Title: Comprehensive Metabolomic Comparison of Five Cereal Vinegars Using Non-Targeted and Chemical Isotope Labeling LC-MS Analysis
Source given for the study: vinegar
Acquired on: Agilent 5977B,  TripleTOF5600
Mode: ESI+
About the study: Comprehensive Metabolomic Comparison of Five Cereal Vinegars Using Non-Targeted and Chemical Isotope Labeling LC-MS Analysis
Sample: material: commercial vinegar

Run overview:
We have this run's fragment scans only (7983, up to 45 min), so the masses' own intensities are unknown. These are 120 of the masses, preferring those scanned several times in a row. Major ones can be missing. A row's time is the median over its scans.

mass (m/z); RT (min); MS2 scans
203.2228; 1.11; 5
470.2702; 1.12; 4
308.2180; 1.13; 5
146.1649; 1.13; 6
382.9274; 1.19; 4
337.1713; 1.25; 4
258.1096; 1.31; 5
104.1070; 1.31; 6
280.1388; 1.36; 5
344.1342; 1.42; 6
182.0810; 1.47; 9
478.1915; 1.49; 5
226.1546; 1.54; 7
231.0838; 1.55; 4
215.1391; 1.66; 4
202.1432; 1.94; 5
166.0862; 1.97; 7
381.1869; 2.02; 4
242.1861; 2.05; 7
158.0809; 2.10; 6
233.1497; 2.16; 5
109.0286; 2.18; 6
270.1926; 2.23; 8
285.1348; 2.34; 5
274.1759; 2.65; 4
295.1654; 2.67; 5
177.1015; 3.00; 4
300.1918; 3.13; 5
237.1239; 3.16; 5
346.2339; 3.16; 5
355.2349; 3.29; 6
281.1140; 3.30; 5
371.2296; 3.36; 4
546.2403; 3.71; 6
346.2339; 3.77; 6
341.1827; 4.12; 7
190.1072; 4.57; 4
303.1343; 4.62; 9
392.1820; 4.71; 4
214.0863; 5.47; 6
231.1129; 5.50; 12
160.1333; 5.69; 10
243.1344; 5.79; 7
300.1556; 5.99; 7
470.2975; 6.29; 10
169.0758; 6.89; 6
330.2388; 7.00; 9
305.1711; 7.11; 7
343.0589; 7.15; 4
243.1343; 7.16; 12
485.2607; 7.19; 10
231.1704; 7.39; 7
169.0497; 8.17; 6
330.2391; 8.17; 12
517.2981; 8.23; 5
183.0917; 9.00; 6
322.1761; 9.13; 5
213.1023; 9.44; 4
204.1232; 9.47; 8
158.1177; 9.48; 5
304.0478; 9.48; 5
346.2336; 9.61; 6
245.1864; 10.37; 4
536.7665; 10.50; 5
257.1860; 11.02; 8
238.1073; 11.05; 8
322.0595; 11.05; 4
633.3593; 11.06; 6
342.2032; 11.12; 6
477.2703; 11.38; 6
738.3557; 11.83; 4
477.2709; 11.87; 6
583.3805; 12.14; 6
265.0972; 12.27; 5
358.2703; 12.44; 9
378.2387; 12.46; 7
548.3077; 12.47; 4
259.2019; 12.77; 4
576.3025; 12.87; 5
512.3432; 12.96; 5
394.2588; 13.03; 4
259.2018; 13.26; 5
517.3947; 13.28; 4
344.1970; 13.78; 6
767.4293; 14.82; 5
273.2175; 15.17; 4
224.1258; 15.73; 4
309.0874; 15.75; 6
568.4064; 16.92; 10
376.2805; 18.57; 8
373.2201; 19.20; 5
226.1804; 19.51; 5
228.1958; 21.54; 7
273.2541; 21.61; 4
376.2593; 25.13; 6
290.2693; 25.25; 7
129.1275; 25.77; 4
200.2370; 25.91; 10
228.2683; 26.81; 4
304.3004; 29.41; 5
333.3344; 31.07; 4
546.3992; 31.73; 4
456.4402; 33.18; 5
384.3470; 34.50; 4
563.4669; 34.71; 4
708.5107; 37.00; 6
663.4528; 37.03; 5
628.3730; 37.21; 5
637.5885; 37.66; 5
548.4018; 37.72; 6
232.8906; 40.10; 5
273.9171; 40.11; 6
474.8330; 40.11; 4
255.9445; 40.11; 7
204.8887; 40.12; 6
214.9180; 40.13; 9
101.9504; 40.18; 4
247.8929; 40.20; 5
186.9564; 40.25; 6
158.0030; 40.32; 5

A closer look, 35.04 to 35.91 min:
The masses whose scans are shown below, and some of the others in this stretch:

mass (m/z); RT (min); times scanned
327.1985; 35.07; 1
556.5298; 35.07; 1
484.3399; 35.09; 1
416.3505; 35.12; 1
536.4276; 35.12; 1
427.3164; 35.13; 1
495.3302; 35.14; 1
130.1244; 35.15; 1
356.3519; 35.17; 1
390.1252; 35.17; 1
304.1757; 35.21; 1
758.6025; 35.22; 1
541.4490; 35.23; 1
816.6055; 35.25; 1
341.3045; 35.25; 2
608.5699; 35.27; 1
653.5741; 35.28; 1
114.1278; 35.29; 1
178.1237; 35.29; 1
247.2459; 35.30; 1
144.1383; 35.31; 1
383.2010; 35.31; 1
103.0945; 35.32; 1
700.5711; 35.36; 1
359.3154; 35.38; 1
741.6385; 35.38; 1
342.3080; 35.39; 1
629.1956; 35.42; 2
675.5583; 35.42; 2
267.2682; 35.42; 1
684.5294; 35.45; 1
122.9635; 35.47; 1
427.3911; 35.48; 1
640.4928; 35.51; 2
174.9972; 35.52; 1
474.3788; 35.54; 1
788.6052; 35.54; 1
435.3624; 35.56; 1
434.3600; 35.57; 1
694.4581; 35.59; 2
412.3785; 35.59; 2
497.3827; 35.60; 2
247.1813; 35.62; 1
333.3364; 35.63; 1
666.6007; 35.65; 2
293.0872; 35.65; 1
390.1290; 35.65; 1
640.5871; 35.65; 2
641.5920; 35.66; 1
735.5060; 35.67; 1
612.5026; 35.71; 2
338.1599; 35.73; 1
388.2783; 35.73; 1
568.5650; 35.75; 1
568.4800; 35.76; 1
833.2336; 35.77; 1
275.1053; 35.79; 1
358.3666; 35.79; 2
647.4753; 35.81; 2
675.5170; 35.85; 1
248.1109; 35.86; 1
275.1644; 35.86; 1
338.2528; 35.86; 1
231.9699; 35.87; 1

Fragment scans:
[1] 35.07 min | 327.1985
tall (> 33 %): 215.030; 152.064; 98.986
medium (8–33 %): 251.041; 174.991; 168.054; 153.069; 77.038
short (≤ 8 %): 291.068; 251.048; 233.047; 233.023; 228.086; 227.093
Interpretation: Best ion formula, uncertain: C14H31O8+. The call may need more than this one scan. Some main peaks are unassigned, so the spectrum may be mixed.

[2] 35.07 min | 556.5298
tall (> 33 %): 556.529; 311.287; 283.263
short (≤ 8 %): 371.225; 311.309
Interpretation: Best ion formula, uncertain: C34H70NO4+. A better scan would help confirm this.

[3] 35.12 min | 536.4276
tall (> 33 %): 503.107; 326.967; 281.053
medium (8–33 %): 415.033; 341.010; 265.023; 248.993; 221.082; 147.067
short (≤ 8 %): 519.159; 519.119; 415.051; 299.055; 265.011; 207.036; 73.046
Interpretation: Reads as siloxane background ion.

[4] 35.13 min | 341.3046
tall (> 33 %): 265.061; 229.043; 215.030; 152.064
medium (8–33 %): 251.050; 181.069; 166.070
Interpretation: Best ion formula, uncertain: C21H41O3+.

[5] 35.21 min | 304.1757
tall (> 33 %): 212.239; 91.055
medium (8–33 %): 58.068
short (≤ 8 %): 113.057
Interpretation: Best ion formula, uncertain: C14H26NO6+. The call may need more than this one scan.

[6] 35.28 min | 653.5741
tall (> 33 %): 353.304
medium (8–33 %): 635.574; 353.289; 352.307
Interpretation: Best ion formula, uncertain: C39H75N2O5+. What was isolated is the M+2 isotope of that ion.

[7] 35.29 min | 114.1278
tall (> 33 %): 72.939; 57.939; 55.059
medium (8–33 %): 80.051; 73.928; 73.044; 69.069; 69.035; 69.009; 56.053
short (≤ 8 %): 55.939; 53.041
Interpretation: Precursor loses C2H7N to 69.069. The ion is C7H16N+.

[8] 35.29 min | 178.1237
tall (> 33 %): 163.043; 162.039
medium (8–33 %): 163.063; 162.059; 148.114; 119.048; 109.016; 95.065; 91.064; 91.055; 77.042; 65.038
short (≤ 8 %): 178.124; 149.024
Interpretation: Precursor loses CH2O to 148.114. Fragments with one fitting formula: 91.055 C7H7+, 65.038 C5H5+.

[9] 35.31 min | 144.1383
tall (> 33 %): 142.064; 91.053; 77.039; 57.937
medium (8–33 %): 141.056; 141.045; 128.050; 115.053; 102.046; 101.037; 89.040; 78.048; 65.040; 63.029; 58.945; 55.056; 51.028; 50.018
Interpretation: Best ion formula, uncertain: C8H18NO+. Some main peaks are unassigned, so the spectrum may be mixed.

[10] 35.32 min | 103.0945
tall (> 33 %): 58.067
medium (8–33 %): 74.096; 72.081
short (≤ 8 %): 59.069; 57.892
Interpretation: Unassigned.

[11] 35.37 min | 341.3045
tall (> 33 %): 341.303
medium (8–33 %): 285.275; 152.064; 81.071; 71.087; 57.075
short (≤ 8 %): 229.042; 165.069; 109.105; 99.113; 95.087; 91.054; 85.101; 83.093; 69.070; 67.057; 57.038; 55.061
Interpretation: Fragment formulas: 95.087 C7H11+, 91.054 C7H7+, 85.101 C6H13+, 81.071 C6H9+, 69.070 C5H9+. The ion is C21H41O3+.

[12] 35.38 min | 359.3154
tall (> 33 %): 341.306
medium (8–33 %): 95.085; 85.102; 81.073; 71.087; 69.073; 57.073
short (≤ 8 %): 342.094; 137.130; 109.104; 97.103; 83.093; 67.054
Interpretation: Precursor loses H2O to 341.306. The ion is C21H43O4+. A better scan would help confirm this.

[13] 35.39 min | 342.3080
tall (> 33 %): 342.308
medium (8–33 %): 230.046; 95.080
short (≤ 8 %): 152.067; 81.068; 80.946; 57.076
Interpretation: The ion is C21H41O3+. What was isolated is the M+1 isotope of that ion.

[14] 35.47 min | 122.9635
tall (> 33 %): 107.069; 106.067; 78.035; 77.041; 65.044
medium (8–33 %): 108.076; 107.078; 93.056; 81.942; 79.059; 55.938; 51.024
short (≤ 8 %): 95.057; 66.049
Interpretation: No confident match or formula.

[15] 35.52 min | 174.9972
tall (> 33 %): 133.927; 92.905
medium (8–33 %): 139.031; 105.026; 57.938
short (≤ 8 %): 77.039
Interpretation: Reads as inorganic or metal-containing ion.

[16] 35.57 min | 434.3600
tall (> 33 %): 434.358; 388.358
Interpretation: C25H49NNaO3+; most likely C25H49NO3 as [M+Na]+. No structure assigned. This ion alone may not settle the call.

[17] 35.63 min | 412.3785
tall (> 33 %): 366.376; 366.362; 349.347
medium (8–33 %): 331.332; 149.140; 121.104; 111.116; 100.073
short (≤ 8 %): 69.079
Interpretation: Appears at about the same time as scan 16, and the two masses fit one molecule, C25H49NO3, as [M+Na]+ there and [M+H]+ here. That would make the ion C25H50NO3+.

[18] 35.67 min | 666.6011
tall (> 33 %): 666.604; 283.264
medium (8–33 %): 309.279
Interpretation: Best ion formula, uncertain: C41H80NO5+. A better scan would help confirm this.

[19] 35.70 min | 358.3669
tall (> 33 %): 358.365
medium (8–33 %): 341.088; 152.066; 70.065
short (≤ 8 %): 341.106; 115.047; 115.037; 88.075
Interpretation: Fragments with one fitting formula: 88.075 C4H10NO+, 70.065 C4H8N+.

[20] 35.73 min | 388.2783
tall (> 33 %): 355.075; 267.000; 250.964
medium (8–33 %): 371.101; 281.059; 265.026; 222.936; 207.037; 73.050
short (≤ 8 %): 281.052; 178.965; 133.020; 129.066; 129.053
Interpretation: Reads as siloxane background ion.

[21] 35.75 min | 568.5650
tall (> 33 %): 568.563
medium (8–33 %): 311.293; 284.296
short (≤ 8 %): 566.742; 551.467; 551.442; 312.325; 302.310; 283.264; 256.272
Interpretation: Peaks explained: 311.293 C20H39O2+, 284.296 C18H38NO+. The ion is C36H74NO3+. Class: Fatty Acyls.

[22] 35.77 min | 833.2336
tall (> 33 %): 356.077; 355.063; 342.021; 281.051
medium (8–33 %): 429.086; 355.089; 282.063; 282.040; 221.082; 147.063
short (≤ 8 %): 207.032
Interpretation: Reads as siloxane background ion.

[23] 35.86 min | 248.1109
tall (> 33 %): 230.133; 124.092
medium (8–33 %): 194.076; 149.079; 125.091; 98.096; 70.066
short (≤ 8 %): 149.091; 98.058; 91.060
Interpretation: Fragments with one fitting formula: 98.096 C6H12N+, 70.066 C4H8N+.

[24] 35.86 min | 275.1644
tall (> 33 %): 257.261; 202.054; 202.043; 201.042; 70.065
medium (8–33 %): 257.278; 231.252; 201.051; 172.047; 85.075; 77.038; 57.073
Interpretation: Fragments with one fitting formula: 85.075 C4H9N2+, 70.065 C4H8N+.

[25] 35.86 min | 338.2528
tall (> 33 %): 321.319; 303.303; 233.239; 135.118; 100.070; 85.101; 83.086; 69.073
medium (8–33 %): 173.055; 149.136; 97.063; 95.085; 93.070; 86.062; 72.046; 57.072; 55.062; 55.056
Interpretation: Fragments with one fitting formula: 135.118 C10H15+, 93.070 C7H9+, 85.101 C6H13+, 83.086 C6H11+.

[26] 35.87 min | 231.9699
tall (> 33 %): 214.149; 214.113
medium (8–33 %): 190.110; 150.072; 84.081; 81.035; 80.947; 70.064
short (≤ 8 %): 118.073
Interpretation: No confident match or formula.

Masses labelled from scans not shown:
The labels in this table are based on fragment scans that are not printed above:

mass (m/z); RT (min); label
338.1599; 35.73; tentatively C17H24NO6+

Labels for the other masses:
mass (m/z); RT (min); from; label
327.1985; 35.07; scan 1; tentatively C14H31O8+ (the spectrum may be mixed)
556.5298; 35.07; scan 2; tentatively C34H70NO4+
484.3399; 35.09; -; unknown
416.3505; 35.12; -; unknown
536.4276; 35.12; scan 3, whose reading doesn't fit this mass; unknown
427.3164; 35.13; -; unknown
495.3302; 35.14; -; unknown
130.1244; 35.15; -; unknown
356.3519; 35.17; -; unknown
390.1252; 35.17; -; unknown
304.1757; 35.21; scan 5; tentatively C14H26NO6+
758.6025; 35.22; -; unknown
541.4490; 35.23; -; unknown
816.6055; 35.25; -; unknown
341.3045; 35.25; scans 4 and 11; tentatively C21H41O3+
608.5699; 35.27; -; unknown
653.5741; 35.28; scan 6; perhaps an isotope peak of C39H75N2O5+
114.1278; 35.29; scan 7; probably C7H16N+
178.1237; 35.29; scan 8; unknown
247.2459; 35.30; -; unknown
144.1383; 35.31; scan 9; tentatively C8H18NO+ (the spectrum may be mixed)
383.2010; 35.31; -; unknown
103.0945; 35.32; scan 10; unknown
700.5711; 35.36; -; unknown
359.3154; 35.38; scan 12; probably C21H43O4+
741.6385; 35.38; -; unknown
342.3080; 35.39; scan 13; perhaps an isotope peak of C21H41O3+
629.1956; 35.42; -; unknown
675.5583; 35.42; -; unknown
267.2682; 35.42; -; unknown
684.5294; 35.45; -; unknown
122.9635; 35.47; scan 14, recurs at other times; unknown (perhaps background, or a peak's tail)
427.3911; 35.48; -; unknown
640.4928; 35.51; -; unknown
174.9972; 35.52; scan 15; probably an inorganic or metal-containing ion
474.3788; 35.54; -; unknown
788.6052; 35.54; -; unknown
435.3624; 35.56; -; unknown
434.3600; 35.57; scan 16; probably C25H49NO3 [M+Na]+
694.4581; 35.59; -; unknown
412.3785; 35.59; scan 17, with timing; probably [M+H]+ of the molecule that gives 434.3600 (C25H49NO3)
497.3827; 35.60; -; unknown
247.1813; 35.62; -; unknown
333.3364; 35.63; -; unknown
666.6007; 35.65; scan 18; tentatively C41H80NO5+
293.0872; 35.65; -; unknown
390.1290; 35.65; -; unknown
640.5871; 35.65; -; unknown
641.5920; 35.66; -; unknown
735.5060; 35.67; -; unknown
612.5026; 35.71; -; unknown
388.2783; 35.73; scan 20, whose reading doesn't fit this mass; unknown
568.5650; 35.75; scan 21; C36H74NO3+
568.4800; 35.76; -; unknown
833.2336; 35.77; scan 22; probably a siloxane background ion
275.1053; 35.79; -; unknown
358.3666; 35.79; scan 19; unknown
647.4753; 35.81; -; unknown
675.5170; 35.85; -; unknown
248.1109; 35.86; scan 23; unknown
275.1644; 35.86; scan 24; unknown
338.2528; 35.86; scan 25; unknown
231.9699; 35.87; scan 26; unknown

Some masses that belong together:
- At 35.57 min, 2 masses probably come from one molecule, C25H49NO3: 434.3600 [M+Na]+ and 412.3785 [M+H]+.